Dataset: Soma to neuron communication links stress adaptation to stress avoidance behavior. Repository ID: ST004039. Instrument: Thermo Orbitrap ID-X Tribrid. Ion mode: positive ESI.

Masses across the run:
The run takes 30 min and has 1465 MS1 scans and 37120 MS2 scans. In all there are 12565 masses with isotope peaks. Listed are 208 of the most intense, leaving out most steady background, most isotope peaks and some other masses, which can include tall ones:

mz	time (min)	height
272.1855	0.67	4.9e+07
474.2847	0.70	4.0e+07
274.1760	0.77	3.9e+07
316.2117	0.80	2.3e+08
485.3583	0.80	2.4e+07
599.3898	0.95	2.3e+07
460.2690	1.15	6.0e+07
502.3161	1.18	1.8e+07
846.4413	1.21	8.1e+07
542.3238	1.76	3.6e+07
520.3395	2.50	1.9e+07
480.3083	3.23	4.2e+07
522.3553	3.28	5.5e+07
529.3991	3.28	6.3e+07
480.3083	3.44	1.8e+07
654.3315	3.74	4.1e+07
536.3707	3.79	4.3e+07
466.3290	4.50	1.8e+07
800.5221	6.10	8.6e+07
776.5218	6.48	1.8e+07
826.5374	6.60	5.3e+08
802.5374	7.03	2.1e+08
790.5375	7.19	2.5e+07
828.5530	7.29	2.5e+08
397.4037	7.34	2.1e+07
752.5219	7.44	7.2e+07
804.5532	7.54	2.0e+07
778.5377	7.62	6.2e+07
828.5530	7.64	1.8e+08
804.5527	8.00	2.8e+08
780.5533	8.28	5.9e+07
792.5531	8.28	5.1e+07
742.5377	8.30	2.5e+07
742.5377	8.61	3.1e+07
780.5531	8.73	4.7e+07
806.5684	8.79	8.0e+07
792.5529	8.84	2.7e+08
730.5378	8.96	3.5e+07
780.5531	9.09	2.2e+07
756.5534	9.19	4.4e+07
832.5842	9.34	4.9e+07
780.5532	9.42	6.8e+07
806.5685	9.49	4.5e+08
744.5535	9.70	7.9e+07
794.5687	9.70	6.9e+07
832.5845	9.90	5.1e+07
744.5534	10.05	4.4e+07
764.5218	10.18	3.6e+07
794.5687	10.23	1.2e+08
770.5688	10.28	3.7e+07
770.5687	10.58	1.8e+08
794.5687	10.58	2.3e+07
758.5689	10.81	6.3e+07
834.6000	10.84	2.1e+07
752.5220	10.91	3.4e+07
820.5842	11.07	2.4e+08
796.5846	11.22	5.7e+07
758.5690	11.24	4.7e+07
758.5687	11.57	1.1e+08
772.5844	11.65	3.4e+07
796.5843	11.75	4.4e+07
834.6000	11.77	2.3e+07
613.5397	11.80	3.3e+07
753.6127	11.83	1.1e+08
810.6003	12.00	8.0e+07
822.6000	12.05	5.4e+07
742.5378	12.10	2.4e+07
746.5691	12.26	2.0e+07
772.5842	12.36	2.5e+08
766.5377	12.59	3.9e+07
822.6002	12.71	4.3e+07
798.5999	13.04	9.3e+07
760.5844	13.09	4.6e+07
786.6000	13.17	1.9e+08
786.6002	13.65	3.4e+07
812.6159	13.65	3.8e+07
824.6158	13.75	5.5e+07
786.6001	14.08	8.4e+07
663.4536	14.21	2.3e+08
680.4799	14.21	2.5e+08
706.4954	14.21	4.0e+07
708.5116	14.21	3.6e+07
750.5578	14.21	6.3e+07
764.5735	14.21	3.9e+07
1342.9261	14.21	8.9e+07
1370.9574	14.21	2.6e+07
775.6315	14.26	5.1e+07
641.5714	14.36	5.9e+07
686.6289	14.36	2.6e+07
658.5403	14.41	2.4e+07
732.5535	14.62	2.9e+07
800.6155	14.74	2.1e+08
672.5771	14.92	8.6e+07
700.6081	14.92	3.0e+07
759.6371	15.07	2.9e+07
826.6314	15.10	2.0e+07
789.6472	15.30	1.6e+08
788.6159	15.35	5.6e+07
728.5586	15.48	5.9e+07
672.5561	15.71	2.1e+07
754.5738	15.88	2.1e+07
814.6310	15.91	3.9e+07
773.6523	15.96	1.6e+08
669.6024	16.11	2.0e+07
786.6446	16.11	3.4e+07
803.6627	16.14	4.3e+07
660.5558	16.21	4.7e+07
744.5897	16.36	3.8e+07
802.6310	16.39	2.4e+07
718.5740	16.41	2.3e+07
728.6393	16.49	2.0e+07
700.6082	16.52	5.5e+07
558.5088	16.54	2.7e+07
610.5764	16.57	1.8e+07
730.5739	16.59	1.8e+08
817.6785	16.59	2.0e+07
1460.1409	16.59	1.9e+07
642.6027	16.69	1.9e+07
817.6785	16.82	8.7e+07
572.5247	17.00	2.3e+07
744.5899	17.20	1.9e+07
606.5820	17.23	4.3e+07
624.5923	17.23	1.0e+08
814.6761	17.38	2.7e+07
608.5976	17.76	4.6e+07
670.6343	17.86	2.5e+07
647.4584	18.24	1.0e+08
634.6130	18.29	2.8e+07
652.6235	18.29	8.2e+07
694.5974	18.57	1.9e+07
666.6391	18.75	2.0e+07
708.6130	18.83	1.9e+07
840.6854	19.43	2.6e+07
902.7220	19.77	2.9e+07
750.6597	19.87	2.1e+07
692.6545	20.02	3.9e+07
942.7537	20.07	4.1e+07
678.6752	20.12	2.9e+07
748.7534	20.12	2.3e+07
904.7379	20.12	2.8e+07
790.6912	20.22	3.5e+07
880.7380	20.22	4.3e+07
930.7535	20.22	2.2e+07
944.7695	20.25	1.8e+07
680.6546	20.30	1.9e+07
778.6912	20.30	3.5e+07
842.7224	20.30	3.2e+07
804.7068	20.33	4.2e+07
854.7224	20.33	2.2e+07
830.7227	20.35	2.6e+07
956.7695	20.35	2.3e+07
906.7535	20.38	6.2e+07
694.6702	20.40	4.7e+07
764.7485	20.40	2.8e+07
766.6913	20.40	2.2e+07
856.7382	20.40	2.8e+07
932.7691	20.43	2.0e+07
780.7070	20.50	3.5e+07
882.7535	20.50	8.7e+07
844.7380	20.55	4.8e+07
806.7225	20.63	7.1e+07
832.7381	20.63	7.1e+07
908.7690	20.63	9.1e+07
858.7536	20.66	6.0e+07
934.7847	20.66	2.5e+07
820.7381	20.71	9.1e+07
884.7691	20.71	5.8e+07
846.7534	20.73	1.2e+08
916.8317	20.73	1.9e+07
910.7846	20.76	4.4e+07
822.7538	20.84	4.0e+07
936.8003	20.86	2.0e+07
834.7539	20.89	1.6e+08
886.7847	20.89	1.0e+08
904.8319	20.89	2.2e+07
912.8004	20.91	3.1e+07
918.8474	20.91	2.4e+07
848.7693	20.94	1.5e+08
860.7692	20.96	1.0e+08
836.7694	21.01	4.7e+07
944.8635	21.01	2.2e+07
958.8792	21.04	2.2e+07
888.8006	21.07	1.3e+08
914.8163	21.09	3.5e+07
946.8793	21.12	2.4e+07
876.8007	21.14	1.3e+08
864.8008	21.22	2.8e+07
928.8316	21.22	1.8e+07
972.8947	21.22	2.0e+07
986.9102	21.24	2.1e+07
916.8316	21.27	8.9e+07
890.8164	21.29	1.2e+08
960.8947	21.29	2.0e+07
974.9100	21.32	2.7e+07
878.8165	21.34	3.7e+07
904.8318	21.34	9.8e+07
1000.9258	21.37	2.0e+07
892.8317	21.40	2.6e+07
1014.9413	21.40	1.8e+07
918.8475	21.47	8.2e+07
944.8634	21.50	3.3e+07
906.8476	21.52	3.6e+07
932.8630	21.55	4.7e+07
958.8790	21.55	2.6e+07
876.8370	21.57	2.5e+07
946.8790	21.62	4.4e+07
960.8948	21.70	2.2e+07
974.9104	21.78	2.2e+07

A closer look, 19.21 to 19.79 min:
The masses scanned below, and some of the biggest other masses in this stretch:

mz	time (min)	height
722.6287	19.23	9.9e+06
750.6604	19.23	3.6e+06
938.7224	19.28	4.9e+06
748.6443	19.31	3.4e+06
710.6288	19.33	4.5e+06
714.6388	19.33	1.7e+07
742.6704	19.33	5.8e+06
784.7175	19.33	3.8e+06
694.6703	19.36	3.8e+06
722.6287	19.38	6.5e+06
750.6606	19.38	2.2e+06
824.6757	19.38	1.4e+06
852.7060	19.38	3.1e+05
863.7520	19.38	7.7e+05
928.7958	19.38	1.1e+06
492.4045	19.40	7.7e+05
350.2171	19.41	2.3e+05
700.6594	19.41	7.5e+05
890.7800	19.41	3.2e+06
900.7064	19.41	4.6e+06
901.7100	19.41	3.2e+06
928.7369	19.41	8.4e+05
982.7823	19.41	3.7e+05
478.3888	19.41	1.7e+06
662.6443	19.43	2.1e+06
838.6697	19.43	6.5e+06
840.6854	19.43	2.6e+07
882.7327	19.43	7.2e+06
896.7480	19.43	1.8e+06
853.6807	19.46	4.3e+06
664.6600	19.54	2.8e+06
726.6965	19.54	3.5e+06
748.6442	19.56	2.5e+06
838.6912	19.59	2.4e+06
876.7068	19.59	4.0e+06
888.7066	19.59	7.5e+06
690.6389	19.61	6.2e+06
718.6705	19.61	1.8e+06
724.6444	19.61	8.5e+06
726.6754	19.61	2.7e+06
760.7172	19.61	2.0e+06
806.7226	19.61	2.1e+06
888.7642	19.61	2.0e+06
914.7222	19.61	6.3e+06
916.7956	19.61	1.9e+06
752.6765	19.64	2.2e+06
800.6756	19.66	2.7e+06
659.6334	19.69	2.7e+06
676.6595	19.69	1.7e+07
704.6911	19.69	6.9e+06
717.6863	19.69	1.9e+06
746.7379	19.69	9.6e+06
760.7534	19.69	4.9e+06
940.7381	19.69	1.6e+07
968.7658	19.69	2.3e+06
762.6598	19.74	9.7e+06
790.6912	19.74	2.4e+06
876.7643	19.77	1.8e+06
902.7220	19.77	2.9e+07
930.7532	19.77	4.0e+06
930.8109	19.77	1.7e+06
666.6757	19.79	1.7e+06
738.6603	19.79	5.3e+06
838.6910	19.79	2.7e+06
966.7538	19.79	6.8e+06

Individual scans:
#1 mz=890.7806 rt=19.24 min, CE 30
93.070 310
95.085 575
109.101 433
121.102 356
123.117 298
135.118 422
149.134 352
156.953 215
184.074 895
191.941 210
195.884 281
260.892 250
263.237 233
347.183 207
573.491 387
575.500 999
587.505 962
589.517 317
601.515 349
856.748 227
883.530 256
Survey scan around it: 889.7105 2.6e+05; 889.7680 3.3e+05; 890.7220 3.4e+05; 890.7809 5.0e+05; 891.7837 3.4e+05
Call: By mass alone: 123.117 C9H15+, 109.101 C8H13+, 95.085 C7H11+.

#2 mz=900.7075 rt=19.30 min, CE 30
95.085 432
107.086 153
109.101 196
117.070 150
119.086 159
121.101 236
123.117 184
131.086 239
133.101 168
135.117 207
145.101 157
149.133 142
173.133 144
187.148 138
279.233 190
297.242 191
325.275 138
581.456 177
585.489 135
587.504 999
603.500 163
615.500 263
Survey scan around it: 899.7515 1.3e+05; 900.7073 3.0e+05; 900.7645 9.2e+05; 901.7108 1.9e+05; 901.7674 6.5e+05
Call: Ion formula probably C58H94NO6+. Confidence 0.82. The spectrum may be mixed.
Assigned peaks:
- 95.085 = C7H11+
- 107.086 = C8H11+
- 109.101 = C8H13+
- 117.070 = C9H9+
- 119.086 = C9H11+
- 121.101 = C9H13+
- 123.117 = C9H15+
- 131.086 = C10H11+
- 133.101 = C10H13+
- 135.117 = C10H15+
- 145.101 = C11H13+
- 149.133 = C11H17+
- 173.133 = C13H17+
- 187.148 = C14H19+
- 297.242 = C18H33O3+
- 325.275 = C23H35N+•
- 581.456 = C38H61O4+
- 585.489 = C41H63NO+•
- 587.504 = C41H65NO+•
- 603.500 = C41H65NO2+•
- 615.500 = C42H65NO2+•

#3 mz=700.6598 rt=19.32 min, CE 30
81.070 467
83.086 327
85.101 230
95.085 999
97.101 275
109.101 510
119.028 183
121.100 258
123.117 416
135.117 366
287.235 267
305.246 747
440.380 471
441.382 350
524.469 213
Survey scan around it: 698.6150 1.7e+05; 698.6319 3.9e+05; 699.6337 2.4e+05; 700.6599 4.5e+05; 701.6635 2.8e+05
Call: Candidate ion formulas, none certain: C46H86NO3+, score 0.81. If right, neutral C46H82O3, [M+NH4]+. Assuming C46H86NO3+: assigned product ions: 305.246 C20H33O2+, 135.117 C10H15+, 123.117 C9H15+, 121.100 C9H13+, 109.101 C8H13+, 97.101 C7H13+, 95.085 C7H11+, 85.101 C6H13+, 83.086 C6H11+, 81.070 C6H9+.

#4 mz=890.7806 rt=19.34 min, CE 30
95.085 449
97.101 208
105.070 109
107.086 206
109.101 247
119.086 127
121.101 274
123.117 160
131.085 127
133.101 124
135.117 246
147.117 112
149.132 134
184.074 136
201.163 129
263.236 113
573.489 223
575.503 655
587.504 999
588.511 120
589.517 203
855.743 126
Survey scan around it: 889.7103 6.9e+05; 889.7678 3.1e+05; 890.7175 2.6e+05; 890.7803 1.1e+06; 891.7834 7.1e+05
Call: Ion formula probably C55H104NO7+.
Assigned peaks:
- 95.085 = C7H11+
- 97.101 = C7H13+
- 105.070 = C8H9+
- 107.086 = C8H11+
- 109.101 = C8H13+
- 119.086 = C9H11+
- 121.101 = C9H13+
- 123.117 = C9H15+
- 131.085 = C10H11+
- 133.101 = C10H13+
- 135.117 = C10H15+
- 147.117 = C11H15+
- 149.132 = C11H17+
- 201.163 = C15H21+
- 263.236 = C18H31O+
- 575.503 = C37H67O4+
- 587.504 = C38H67O4+
- 588.511 = C38H68O4+•
- 589.517 = C38H69O4+
- 855.743 = C55H99O6+ loss of H2O + NH3

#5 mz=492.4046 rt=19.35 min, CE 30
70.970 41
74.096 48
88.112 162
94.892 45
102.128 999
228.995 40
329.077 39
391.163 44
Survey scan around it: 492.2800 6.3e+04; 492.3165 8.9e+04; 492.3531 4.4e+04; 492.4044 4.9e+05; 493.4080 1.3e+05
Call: Ion formula probably C30H54NO4+. Confidence 0.80.

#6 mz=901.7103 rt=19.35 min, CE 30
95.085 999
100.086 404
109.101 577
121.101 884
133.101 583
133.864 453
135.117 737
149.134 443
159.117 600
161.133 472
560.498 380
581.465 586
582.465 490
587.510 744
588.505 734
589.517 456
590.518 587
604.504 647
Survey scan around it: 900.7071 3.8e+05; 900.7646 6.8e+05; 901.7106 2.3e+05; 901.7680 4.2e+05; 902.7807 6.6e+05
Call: Ion formula C58H94NO6+; adduct and structure open. Confidence 0.98. Likely class: Glycerolipids. The selected precursor is its M+1 isotope peak. The spectrum may be mixed.

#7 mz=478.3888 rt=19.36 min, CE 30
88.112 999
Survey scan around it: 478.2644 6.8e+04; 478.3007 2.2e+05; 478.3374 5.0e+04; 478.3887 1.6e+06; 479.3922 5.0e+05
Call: Ion formula probably C29H52NO4+. Confidence 0.85. Likely class: Steroids and steroid derivatives.
Assigned peaks:
- 88.112 = C5H14N+

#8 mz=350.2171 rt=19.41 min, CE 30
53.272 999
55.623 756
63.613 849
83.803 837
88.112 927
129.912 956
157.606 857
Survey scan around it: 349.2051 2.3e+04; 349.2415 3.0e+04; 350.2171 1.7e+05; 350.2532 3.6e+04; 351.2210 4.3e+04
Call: Ion formula probably C16H32NO7+. Another ion of the same compound would help confirm this. Much of the strong signal is not assigned to this ion.

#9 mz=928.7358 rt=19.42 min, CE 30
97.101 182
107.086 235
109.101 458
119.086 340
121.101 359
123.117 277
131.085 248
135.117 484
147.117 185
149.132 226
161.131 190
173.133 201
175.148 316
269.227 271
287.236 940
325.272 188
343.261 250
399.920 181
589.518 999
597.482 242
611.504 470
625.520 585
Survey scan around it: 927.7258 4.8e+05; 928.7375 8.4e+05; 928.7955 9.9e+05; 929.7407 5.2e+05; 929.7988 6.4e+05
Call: Ion formula probably C55H103KNO7+. Another ion of the same compound would help confirm this. Confidence 0.82. The spectrum may be mixed.
Assigned peaks:
- 97.101 = C7H13+
- 107.086 = C8H11+
- 109.101 = C8H13+
- 119.086 = C9H11+
- 121.101 = C9H13+
- 123.117 = C9H15+
- 131.085 = C10H11+
- 135.117 = C10H15+
- 147.117 = C11H15+
- 149.132 = C11H17+
- 161.131 = C12H17+
- 173.133 = C13H17+
- 175.148 = C13H19+
- 269.227 = C20H29+
- 287.236 = C20H31O+
- 325.272 = C20H37O3+
- 589.518 = C38H69O4+
- 611.504 = C38H70KNO2+•

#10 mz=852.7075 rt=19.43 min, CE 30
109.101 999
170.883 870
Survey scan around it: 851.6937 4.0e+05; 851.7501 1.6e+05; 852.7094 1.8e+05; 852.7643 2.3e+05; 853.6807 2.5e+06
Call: Ion formula probably C54H94NO6+. The spectrum may be mixed.
Assigned peaks:
- 109.101 = C8H13+

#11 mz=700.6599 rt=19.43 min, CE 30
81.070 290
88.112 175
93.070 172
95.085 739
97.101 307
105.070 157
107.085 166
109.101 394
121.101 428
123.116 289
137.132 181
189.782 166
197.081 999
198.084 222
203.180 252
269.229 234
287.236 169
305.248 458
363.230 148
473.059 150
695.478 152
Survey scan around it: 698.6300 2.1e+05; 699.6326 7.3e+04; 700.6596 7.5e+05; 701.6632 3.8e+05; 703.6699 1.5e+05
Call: By mass alone: 137.132 C10H17+, 121.101 C9H13+, 109.101 C8H13+, 107.085 C8H11+, 105.070 C8H9+, 97.101 C7H13+, 95.085 C7H11+, 93.070 C7H9+, 88.112 C5H14N+, 81.070 C6H9+.

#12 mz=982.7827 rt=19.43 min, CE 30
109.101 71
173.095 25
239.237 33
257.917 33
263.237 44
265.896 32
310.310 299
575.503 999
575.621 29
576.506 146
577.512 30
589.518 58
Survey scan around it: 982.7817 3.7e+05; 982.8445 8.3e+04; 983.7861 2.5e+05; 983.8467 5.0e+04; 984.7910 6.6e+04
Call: [M+H]+ of C57H108NO9P; a weak lead is CCCCCCC=CCCCCCCCC(=O)OC(COC(=O)CCCCCCCC=CCCCCCCCC)COP(=O)(O)OCCNC(=O)CCCCCCCCCCCCCCCCC or something close to it. Confidence 0.52. Likely class: Glycerophospholipids.
Assigned peaks:
- 109.101 = C8H13+
- 310.310 = C20H40NO+
- 575.503 = C37H67O4+
- 589.518 = C38H69O4+

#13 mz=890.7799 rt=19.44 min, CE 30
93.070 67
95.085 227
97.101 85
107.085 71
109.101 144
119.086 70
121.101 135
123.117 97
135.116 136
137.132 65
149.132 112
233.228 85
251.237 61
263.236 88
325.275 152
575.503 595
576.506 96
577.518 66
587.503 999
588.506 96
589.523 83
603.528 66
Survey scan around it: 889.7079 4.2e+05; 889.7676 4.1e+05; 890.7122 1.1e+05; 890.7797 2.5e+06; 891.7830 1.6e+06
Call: Ion formula probably C55H104NO7+.
Assigned peaks:
- 93.070 = C7H9+
- 95.085 = C7H11+
- 97.101 = C7H13+
- 107.085 = C8H11+
- 109.101 = C8H13+
- 119.086 = C9H11+
- 121.101 = C9H13+
- 123.117 = C9H15+
- 135.116 = C10H15+
- 137.132 = C10H17+
- 149.132 = C11H17+
- 251.237 = C17H31O+
- 263.236 = C18H31O+
- 575.503 = C37H67O4+
- 577.518 = C37H69O4+
- 587.503 = C38H67O4+

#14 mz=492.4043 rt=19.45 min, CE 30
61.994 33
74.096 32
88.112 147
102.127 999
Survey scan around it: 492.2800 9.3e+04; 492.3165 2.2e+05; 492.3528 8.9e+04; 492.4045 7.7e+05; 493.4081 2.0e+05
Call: Ion formula probably C30H54NO4+. Confidence 0.80.

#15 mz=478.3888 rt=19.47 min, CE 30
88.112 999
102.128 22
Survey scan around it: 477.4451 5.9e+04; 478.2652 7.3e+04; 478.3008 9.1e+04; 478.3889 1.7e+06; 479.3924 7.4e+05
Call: Ion formula C29H52NO4+; adduct and structure open. Confidence 0.94. Likely class: Steroids and steroid derivatives.
Assigned peaks:
- 88.112 = C5H14N+

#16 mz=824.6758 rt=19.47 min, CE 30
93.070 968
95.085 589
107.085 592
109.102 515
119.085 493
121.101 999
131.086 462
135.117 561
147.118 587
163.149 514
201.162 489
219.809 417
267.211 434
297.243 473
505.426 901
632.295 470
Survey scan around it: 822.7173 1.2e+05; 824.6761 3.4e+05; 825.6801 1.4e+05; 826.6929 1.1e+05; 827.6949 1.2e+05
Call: Ion formula C52H90NO6+; adduct and structure open. Confidence 1.00. Likely class: Glycerolipids.
Assigned peaks:
- 93.070 = C7H9+
- 95.085 = C7H11+
- 107.085 = C8H11+
- 109.102 = C8H13+
- 119.085 = C9H11+
- 121.101 = C9H13+
- 131.086 = C10H11+
- 135.117 = C10H15+
- 201.162 = C15H21+
- 297.243 = C18H33O3+
- 505.426 = C35H55NO+•

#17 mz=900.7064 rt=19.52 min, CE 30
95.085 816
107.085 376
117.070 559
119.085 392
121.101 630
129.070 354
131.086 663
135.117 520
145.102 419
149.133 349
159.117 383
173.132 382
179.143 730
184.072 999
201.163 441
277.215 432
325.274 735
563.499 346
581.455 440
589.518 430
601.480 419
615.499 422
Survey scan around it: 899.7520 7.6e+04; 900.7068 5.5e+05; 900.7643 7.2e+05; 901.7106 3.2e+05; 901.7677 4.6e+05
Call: By mass alone: 173.132 C13H17+, 131.086 C10H11+, 129.070 C10H9+, 121.101 C9H13+, 119.085 C9H11+, 117.070 C9H9+, 107.085 C8H11+, 95.085 C7H11+. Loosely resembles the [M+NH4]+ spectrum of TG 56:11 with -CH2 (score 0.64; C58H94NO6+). The spectrum may be mixed.

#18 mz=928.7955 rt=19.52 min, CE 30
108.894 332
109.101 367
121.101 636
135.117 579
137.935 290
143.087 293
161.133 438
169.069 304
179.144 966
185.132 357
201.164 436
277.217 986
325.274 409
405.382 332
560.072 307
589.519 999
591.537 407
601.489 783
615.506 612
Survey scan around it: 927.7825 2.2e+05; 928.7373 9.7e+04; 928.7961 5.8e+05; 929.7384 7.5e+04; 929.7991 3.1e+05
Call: Ion formula probably C58H106NO7+. This scan alone may not settle the call. Confidence 0.70.
Assigned peaks:
- 109.101 = C8H13+
- 121.101 = C9H13+
- 135.117 = C10H15+
- 161.133 = C12H17+
- 185.132 = C14H17+
- 201.164 = C15H21+
- 589.519 = C38H69O4+
- 591.537 = C41H69NO+•

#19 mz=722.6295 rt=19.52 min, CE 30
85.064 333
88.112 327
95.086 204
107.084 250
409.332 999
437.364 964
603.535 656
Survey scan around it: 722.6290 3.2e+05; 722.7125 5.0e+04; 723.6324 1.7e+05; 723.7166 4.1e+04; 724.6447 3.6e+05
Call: Ion formula C44H84NO6+; adduct and structure open. This scan alone may not settle the call.

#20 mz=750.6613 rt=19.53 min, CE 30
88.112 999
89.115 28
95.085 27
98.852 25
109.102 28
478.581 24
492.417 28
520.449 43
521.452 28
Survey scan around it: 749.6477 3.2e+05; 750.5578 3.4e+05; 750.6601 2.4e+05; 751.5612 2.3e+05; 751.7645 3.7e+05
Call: Ion formula probably C46H88NO6+. Confidence 0.85. Likely class: Glycerolipids. The spectrum may be mixed.

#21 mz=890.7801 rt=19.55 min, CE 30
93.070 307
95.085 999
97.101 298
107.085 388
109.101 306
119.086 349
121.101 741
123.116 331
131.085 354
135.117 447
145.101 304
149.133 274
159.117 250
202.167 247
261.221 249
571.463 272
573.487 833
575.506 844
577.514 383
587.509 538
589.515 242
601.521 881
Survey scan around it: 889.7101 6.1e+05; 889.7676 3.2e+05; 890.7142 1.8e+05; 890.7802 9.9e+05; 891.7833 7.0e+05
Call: Ion formula C55H104NO7+; adduct and structure open. Confidence 0.92. Likely class: Glycerolipids. This scan alone may not settle the call.
Assigned peaks:
- 93.070 = C7H9+
- 95.085 = C7H11+
- 97.101 = C7H13+
- 107.085 = C8H11+
- 109.101 = C8H13+
- 119.086 = C9H11+
- 121.101 = C9H13+
- 123.116 = C9H15+
- 131.085 = C10H11+
- 135.117 = C10H15+
- 145.101 = C11H13+
- 149.133 = C11H17+
- 159.117 = C12H15+
- 261.221 = C18H29O+
- 573.487 = C37H65O4+

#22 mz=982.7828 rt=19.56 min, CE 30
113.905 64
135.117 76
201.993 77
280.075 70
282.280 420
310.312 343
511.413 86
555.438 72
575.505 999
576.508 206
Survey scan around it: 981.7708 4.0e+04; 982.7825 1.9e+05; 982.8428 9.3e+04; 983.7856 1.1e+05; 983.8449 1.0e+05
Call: Ion formula probably C57H109NO9P+.

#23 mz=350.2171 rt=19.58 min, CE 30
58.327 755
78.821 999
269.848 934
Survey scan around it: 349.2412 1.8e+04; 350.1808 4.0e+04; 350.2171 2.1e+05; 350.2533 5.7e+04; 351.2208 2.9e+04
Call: Ion formula probably C16H32NO7+. Another ion of the same compound would help confirm this. Much of the strong signal is not assigned to this ion.

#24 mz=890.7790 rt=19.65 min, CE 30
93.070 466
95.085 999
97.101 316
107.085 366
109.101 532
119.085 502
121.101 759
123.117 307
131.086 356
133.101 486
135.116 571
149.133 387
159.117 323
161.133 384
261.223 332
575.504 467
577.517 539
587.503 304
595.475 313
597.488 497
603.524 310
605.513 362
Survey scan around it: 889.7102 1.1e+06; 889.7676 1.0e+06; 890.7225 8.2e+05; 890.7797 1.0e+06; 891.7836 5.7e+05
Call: Ion formula probably C55H104NO7+.
Assigned peaks:
- 93.070 = C7H9+
- 95.085 = C7H11+
- 97.101 = C7H13+
- 107.085 = C8H11+
- 109.101 = C8H13+
- 119.085 = C9H11+
- 121.101 = C9H13+
- 123.117 = C9H15+
- 131.086 = C10H11+
- 133.101 = C10H13+
- 135.116 = C10H15+
- 149.133 = C11H17+
- 159.117 = C12H15+
- 161.133 = C12H17+
- 577.517 = C37H69O4+
- 587.503 = C38H67O4+
- 605.513 = C38H69O5+

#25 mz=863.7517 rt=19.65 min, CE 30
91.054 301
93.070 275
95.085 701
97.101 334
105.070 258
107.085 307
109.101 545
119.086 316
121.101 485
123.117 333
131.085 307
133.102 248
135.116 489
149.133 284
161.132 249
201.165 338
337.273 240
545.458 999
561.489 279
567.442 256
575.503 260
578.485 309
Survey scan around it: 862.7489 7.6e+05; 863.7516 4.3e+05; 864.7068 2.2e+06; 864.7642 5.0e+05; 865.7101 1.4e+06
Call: Ion formula probably C53H100NO7+. The selected precursor is its M+1 isotope peak. Confidence 0.80.

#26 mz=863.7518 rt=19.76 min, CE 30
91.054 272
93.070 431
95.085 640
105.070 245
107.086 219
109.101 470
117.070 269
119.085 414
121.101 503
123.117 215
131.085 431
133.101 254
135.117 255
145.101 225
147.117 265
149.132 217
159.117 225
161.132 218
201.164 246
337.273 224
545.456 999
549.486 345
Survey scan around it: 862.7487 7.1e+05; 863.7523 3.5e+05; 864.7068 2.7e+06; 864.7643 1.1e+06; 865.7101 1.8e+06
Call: Ion formula probably C53H100NO7+. The selected precursor is its M+1 isotope peak. Confidence 0.81.

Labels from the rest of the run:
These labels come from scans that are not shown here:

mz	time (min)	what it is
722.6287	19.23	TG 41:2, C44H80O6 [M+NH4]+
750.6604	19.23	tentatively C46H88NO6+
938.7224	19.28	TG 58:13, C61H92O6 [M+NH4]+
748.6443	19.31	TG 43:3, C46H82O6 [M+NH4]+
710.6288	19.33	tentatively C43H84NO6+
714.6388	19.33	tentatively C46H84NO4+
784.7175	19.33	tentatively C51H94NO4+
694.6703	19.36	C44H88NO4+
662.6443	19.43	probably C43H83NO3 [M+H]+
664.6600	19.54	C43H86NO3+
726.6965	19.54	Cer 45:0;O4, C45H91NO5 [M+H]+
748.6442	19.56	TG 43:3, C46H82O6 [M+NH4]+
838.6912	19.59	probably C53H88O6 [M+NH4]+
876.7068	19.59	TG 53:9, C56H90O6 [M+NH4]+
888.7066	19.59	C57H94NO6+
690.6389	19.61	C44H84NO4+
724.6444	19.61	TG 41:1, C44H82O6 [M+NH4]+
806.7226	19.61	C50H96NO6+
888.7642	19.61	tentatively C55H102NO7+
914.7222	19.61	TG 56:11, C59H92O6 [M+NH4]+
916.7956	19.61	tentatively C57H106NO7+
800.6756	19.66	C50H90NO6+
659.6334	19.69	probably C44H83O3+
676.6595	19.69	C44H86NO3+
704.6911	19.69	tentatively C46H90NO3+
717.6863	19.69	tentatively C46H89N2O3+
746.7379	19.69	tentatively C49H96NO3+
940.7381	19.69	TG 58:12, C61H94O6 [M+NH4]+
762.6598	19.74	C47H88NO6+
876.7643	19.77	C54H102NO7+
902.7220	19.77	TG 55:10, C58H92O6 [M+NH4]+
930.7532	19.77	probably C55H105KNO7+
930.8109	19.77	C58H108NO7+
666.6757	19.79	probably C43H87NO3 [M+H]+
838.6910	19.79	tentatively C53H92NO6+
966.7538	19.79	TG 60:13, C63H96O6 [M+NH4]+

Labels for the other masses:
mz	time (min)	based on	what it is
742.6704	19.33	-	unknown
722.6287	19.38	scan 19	probably C44H84NO6+
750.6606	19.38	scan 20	tentatively C46H88NO6+ (the spectrum may be mixed)
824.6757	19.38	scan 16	C52H90NO6+
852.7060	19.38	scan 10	tentatively C54H94NO6+ (the spectrum may be mixed)
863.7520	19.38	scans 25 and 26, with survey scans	probably an isotope peak of 862.7485
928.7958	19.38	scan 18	tentatively C58H106NO7+
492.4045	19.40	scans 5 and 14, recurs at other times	tentatively C30H54NO4+ (perhaps background, or a peak's tail)
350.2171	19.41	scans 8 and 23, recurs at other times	tentatively C16H32NO7+ (the spectrum may be mixed) (perhaps background, or a peak's tail)
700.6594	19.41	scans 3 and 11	unknown
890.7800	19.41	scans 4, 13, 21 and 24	tentatively C55H104NO7+
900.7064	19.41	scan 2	tentatively C58H94NO6+ (the spectrum may be mixed)
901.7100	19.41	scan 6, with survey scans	probably an isotope peak of 900.7064
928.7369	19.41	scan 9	tentatively C55H103KNO7+ (the spectrum may be mixed)
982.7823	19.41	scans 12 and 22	tentatively CCCCCCC=CCCCCCCCC(=O)OC(COC(=O)CCCCCCCC=CCCCCCCCC)COP(=O)(O)OCCNC(=O)CCCCCCCCCCCCCCCCC or an isomer, C57H108NO9P [M+H]+
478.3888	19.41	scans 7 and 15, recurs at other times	tentatively C29H52NO4+ (perhaps background, or a peak's tail)
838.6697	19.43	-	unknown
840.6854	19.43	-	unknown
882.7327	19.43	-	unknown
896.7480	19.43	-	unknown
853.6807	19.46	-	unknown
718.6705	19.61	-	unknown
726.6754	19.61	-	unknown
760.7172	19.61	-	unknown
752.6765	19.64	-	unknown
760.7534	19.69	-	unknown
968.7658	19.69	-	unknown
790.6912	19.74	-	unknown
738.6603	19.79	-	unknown